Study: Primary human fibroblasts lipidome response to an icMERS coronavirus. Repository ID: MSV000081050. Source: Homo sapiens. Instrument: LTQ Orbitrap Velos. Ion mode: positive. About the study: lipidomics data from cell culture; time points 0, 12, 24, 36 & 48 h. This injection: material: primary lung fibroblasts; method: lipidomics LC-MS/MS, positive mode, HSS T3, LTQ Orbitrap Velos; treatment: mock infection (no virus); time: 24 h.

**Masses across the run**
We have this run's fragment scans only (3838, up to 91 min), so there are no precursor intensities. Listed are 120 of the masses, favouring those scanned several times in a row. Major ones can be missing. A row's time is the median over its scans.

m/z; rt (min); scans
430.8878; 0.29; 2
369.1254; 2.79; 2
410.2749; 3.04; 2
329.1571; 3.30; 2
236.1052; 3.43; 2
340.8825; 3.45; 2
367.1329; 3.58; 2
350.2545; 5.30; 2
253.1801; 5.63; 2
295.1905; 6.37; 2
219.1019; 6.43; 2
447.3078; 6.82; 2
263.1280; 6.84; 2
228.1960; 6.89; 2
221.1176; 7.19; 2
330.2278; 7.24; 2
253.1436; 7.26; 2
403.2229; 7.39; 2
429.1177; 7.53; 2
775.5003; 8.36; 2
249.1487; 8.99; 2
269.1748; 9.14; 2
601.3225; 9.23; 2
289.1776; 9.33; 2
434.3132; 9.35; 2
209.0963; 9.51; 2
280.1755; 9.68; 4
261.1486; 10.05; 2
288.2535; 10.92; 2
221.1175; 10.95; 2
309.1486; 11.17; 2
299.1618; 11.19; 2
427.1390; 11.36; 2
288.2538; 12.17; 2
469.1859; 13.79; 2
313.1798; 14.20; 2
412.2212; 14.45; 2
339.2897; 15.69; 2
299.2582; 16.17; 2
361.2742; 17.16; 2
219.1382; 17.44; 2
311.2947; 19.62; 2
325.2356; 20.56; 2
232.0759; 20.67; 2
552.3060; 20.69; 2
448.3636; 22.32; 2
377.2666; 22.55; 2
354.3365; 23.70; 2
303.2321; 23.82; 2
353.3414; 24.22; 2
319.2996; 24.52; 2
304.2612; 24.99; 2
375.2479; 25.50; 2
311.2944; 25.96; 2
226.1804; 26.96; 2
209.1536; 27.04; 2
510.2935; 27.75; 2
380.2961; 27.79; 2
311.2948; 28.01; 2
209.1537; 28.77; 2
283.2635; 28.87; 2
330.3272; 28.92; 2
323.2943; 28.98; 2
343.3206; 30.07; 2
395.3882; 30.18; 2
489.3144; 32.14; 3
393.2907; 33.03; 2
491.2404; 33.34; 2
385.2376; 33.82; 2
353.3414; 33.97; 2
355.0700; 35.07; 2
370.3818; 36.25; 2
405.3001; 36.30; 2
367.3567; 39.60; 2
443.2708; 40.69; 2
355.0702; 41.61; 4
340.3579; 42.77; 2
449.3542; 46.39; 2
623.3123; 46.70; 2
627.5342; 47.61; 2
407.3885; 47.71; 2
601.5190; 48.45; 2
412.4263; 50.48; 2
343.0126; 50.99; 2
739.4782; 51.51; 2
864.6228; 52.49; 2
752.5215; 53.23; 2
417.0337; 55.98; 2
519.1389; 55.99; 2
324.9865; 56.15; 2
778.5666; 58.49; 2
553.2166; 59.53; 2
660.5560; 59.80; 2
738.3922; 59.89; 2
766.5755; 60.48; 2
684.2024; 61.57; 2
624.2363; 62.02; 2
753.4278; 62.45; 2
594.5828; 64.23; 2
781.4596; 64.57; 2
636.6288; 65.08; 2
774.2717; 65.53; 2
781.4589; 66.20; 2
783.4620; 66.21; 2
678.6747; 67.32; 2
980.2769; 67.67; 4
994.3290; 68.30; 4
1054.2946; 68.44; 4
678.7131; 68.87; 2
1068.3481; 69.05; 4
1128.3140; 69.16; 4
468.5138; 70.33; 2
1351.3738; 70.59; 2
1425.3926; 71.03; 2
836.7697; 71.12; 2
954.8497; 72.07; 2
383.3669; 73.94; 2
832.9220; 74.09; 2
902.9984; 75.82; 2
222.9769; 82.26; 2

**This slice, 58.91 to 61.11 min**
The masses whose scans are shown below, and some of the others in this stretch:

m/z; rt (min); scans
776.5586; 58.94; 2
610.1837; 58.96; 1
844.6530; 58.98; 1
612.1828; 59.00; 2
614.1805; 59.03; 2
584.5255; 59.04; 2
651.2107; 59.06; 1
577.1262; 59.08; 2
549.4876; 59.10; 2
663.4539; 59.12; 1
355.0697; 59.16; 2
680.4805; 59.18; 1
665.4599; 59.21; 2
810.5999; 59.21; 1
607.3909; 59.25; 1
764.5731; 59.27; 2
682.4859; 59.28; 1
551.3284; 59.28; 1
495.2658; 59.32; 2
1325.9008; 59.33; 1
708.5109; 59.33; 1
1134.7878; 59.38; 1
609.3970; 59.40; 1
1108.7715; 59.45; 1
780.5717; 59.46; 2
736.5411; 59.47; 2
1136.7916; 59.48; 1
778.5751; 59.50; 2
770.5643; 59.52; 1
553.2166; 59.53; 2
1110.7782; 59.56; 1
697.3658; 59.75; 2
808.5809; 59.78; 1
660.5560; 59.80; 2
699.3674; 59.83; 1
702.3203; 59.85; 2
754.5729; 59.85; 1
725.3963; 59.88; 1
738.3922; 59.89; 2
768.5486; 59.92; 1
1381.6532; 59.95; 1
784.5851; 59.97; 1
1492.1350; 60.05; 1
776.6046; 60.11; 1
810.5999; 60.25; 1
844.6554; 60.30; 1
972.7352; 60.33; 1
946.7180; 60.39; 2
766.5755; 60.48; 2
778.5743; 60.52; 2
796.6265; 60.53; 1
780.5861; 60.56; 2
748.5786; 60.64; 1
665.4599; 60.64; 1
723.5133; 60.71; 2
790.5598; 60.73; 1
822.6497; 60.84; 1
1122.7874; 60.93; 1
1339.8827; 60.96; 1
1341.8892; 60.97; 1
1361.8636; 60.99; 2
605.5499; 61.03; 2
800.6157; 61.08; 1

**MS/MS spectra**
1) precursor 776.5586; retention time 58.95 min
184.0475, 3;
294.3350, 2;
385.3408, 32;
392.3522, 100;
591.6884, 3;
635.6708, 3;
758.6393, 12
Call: Composition C45H79NO7P+; not identified further. Likely class: Glycerophospholipids. This scan alone may not settle the call.
Peak assignments: 392.3522: C25H46NO2+

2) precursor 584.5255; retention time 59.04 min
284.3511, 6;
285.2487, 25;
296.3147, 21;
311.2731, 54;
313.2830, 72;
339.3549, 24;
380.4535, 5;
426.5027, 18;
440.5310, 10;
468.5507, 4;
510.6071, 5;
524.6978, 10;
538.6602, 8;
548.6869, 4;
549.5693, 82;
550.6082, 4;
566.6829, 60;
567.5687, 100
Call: Best ion formula, uncertain: C35H70NO5+. Some main peaks are unassigned, so the spectrum may be mixed.

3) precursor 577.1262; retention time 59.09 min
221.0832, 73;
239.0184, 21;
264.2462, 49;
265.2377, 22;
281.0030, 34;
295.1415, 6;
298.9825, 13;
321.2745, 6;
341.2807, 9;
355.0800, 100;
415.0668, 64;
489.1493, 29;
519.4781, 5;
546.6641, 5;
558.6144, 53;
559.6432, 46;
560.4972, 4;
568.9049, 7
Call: Reads as siloxane background ion. This scan alone may not settle the call.

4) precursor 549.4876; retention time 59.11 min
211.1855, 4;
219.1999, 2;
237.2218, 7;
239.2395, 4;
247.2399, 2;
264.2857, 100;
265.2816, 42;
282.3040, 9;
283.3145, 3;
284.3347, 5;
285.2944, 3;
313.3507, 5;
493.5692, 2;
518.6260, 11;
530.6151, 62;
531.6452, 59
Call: Composition C35H65O4+; not identified further. This scan alone may not settle the call. Some main peaks are unassigned, so the spectrum may be mixed.

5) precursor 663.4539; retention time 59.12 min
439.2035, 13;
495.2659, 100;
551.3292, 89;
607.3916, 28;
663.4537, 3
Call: [M+H]+ of C42H63O4P, probably Tris(2,4-di-tert-butylphenyl)phosphate, CC(C)(C)c1ccc(OP(=O)(Oc2ccc(C(C)(C)C)cc2C(C)(C)C)Oc2ccc(C(C)(C)C)cc2C(C)(C)C)c(C(C)(C)C)c1. Likely class: Organic phosphoric acids and derivatives.
Peak assignments: 663.4537: precursor; 607.3916: C38H56O4P+ loss of C4H8; 551.3292: C34H48O4P+; 495.2659: C30H40O4P+; 439.2035: C26H32O4P+
Structure candidates for C42H63O4P [M+H]+, most likely first: 0.80 Tris(2,4-di-tert-butylphenyl)phosphate, CC(C)(C)c1ccc(OP(=O)(Oc2ccc(C(C)(C)C)cc2C(C)(C)C)Oc2ccc(C(C)(C)C)cc2C(C)(C)C)c(C(C)(C)C)c1; 0.04 tris(3,5-ditert-butylphenyl) phosphate, CC(C)(C)c1cc(OP(=O)(Oc2cc(C(C)(C)C)cc(C(C)(C)C)c2)Oc2cc(C(C)(C)C)cc(C(C)(C)C)c2)cc(C(C)(C)C)c1; 0.16 something else

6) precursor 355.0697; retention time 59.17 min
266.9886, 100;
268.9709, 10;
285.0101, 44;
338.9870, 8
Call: Reads as siloxane background ion. This scan alone may not settle the call.

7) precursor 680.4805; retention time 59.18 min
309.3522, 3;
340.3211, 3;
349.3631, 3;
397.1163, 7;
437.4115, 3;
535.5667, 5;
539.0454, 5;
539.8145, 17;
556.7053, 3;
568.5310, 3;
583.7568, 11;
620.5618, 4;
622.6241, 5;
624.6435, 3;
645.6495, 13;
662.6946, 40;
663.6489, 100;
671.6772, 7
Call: Best ion formula, uncertain: C42H67NO4P+. Another ion of the same compound would help confirm this. Some main peaks are unassigned, so the spectrum may be mixed.

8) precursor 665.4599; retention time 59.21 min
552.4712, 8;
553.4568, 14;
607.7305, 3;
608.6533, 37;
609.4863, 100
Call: Best ion formula, uncertain: C42H64O4P+. What was isolated is the M+2 isotope of that ion.

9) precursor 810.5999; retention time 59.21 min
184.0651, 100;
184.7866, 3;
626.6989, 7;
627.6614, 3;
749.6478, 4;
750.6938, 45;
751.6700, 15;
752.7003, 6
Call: Best ion formula, uncertain: C46H85NO8P+. Likely class: Glycerophospholipids.

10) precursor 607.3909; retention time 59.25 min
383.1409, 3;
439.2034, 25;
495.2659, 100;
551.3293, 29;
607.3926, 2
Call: C38H56O4P+; most likely C38H55O4P as [M+H]+. No structure assigned. Likely class: Organic phosphoric acids and derivatives.
Peak assignments: 607.3926: precursor; 551.3293: C34H48O4P+ loss of C4H8; 495.2659: C30H40O4P+; 439.2034: C26H32O4P+
Structure candidates for C38H55O4P [M+H]+, most likely first: 0.16 CC(C)(C)c1ccc(OP(=O)(Oc2ccc(C(C)(C)C)cc2C(C)(C)C)Oc2ccc(C(C)(C)C)cc2C(C)(C)C)cc1 (in silico); 0.04 (2-tert-butylphenyl) bis(2,4-ditert-butylphenyl) phosphate, CC(C)(C)c1ccc(OP(=O)(Oc2ccccc2C(C)(C)C)Oc2ccc(C(C)(C)C)cc2C(C)(C)C)c(C(C)(C)C)c1; 0.80 something else

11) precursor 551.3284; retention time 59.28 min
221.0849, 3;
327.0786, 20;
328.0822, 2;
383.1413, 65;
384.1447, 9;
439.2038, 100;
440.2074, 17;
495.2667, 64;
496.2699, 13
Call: [M+H]+ of C34H47O4P; a weak lead is bis(2,4-ditert-butylphenyl) phenyl phosphate, CC(C)(C)c1ccc(OP(=O)(Oc2ccccc2)Oc2ccc(C(C)(C)C)cc2C(C)(C)C)c(C(C)(C)C)c1 or something close to it. Likely class: Organic phosphoric acids and derivatives.
Peak assignments: 495.2667: C30H40O4P+ loss of C4H8; 439.2038: C26H32O4P+; 383.1413: C22H24O4P+; 327.0786: C18H16O4P+
Structure candidates for C34H47O4P [M+H]+, most likely first: 0.33 bis(2,4-ditert-butylphenyl) phenyl phosphate, CC(C)(C)c1ccc(OP(=O)(Oc2ccccc2)Oc2ccc(C(C)(C)C)cc2C(C)(C)C)c(C(C)(C)C)c1; 0.67 something else

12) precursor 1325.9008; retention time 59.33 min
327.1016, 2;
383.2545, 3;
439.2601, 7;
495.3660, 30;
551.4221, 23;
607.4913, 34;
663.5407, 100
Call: Best ion formula, uncertain: C84H127O8P2+. Another ion of the same compound would help confirm this. Some main peaks are unassigned, so the spectrum may be mixed.

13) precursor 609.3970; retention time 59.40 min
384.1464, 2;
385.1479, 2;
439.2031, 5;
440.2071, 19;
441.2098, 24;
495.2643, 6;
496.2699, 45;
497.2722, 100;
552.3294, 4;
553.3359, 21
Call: Best ion formula, uncertain: C38H56O4P+. What was isolated is the M+2 isotope of that ion.

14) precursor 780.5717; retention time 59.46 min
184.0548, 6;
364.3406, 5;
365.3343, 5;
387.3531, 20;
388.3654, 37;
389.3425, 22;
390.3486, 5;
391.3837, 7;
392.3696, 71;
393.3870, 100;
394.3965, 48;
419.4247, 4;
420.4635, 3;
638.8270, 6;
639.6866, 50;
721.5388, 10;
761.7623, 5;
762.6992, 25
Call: Best ion formula, uncertain: C45H81NO7P+. What was isolated is the M+2 isotope of that ion.

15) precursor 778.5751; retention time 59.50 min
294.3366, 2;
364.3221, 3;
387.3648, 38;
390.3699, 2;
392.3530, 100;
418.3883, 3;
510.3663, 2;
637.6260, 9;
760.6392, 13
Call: Composition C45H81NO7P+; not identified further. Likely class: Glycerophospholipids. This scan alone may not settle the call.
Peak assignments: 392.3530: C25H46NO2+

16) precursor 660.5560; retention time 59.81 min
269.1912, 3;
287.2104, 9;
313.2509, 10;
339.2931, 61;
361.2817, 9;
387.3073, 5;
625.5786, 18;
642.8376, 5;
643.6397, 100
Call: Best ion formula, uncertain: C41H74NO5+. Some main peaks are unassigned, so the spectrum may be mixed.

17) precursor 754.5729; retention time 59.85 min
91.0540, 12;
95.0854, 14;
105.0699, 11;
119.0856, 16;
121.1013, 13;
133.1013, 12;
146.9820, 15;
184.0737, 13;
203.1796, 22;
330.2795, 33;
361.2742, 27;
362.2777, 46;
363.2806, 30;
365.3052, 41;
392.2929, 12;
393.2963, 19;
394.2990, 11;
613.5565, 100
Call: Composition C43H81NO7P+; not identified further. Likely class: Glycerophospholipids. This scan alone may not settle the call.
Peak assignments: 613.5565: C41H73O3+; 365.3052: C23H41O3+; 361.2742: C23H37O3+; 330.2795: C22H36NO+; 203.1796: C15H23+; 184.0737: C5H15NO4P+; 133.1013: C10H13+; 121.1013: C9H13+; 119.0856: C9H11+; 105.0699: C8H9+; 95.0854: C7H11+; 91.0540: C7H7+

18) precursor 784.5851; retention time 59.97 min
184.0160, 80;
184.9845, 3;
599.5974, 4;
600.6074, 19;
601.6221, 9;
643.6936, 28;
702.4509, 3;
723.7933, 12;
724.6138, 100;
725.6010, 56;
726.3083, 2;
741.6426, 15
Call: Best ion formula, uncertain: C44H83NO8P+.

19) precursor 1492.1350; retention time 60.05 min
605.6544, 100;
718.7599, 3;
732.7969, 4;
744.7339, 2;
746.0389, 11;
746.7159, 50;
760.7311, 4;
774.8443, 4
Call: Best ion formula, uncertain: C82H161N2O16P2+. Another ion of the same compound would help confirm this. Some main peaks are unassigned, so the spectrum may be mixed.

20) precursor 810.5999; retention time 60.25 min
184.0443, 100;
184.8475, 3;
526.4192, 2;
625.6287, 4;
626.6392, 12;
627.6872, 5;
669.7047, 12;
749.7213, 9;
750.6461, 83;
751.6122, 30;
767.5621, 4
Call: Best ion formula, uncertain: C46H85NO8P+.

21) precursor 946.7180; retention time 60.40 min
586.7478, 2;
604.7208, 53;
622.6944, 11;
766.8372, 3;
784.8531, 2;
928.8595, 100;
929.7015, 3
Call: Composition C52H100NO13+; not identified further. This scan alone may not settle the call. Some main peaks are unassigned, so the spectrum may be mixed.

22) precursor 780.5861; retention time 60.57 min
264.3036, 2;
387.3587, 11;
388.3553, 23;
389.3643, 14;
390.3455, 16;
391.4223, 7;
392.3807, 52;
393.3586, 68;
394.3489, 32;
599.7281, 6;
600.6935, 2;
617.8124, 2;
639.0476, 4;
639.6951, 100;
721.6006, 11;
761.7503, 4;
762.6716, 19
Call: Best ion formula, uncertain: C45H83NO7P+. This scan alone may not settle the call.

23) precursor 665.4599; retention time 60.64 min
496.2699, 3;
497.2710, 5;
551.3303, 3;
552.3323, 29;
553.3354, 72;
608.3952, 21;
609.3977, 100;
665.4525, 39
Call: Composition C42H64O4P+; not identified further. What was isolated is the M+2 isotope of that ion.

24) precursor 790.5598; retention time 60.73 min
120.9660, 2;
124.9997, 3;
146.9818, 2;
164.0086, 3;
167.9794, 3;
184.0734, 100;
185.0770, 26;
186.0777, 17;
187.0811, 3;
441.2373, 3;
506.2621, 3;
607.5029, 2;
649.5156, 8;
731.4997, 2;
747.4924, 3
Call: Tentatively the lipid PS 36:1 (C42H80NO10P, [M+H]+). The call may need more than this one scan.
Peak assignments: 649.5156: C36H74O7P+; 184.0734: C5H15NO4P+

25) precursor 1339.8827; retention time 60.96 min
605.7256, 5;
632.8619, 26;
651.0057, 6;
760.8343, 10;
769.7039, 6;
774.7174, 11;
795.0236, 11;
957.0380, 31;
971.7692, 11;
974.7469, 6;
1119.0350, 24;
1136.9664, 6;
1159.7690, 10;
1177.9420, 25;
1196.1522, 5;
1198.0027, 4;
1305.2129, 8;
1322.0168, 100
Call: Best ion formula, uncertain: C68H127N2O23+. Another ion of the same compound would help confirm this. Some main peaks are unassigned, so the spectrum may be mixed.

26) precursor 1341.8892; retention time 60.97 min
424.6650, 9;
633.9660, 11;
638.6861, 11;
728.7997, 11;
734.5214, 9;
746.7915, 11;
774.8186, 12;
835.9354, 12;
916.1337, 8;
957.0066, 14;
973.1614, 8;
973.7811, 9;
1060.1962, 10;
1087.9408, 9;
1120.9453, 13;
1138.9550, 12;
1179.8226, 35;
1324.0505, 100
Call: Best ion formula, uncertain: C67H122KN12O13+. Some main peaks are unassigned, so the spectrum may be mixed.

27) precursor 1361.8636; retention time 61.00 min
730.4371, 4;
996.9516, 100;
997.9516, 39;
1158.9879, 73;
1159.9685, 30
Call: Best ion formula, uncertain: C68H126N2NaO23+. This scan alone may not settle the call.

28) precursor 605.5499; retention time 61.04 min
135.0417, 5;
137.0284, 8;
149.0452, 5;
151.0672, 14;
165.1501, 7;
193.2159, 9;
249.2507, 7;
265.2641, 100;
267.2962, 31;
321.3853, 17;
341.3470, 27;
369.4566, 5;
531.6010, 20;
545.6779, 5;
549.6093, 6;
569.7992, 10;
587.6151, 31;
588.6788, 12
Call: Composition C39H73O4+; not identified further. This scan alone may not settle the call.

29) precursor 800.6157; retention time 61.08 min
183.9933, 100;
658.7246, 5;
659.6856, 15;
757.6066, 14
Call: Best ion formula, uncertain: C45H87NO8P+.

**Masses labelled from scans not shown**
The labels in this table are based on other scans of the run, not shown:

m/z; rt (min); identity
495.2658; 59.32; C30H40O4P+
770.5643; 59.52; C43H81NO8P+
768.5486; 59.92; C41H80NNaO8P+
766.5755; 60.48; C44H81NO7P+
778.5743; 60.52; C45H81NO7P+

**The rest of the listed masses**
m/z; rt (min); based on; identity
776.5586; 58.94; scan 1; probably C45H79NO7P+
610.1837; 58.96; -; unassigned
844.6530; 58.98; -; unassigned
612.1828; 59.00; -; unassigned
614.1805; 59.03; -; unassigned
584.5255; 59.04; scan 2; tentatively C35H70NO5+ (the spectrum may be mixed)
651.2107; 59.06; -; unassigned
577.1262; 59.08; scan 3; probably a siloxane background ion
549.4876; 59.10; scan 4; probably C35H65O4+ (the spectrum may be mixed)
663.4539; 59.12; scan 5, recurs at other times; likely Tris(2,4-di-tert-butylphenyl)phosphate, C42H63O4P [M+H]+, usually a lab contaminant (perhaps background, or a peak's tail)
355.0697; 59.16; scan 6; probably a siloxane background ion
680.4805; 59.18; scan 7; tentatively C42H67NO4P+ (the spectrum may be mixed)
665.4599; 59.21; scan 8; perhaps an isotope peak of C42H64O4P+
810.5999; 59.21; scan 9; tentatively C46H85NO8P+
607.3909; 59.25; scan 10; probably C38H55O4P [M+H]+
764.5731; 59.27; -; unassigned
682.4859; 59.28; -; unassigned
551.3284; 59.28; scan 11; tentatively bis(2,4-ditert-butylphenyl) phenyl phosphate or an isomer, C34H47O4P [M+H]+, usually a lab contaminant
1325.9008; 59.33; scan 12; tentatively C84H127O8P2+ (the spectrum may be mixed)
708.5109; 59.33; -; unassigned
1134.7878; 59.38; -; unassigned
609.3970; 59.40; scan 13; perhaps an isotope peak of C38H56O4P+
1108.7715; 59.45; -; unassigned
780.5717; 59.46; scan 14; perhaps an isotope peak of C45H81NO7P+
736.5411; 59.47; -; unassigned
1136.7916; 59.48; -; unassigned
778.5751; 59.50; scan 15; probably C45H81NO7P+
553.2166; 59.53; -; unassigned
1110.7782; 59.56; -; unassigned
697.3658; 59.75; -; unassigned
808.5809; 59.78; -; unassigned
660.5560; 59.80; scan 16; tentatively C41H74NO5+ (the spectrum may be mixed)
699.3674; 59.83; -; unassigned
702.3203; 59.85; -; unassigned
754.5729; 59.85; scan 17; probably C43H81NO7P+
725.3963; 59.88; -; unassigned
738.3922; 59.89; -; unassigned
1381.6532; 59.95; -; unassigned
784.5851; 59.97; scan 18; tentatively C44H83NO8P+
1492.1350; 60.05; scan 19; tentatively C82H161N2O16P2+ (the spectrum may be mixed)
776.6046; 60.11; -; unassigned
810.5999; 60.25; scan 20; tentatively C46H85NO8P+
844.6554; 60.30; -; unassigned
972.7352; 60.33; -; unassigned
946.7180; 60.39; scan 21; probably C52H100NO13+ (the spectrum may be mixed)
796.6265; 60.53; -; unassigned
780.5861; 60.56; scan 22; tentatively C45H83NO7P+
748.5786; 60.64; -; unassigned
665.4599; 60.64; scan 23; perhaps an isotope peak of C42H64O4P+
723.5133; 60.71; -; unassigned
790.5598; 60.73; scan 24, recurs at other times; tentatively PS 36:1, C42H80NO10P [M+H]+ (perhaps background, or a peak's tail)
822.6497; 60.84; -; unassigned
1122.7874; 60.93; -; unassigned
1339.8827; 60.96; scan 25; tentatively C68H127N2O23+ (the spectrum may be mixed)
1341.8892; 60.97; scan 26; tentatively C67H122KN12O13+ (the spectrum may be mixed)
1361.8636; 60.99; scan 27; tentatively C68H126N2NaO23+
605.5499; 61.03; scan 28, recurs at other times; probably C39H73O4+ (perhaps background, or a peak's tail)
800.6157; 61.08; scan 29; tentatively C45H87NO8P+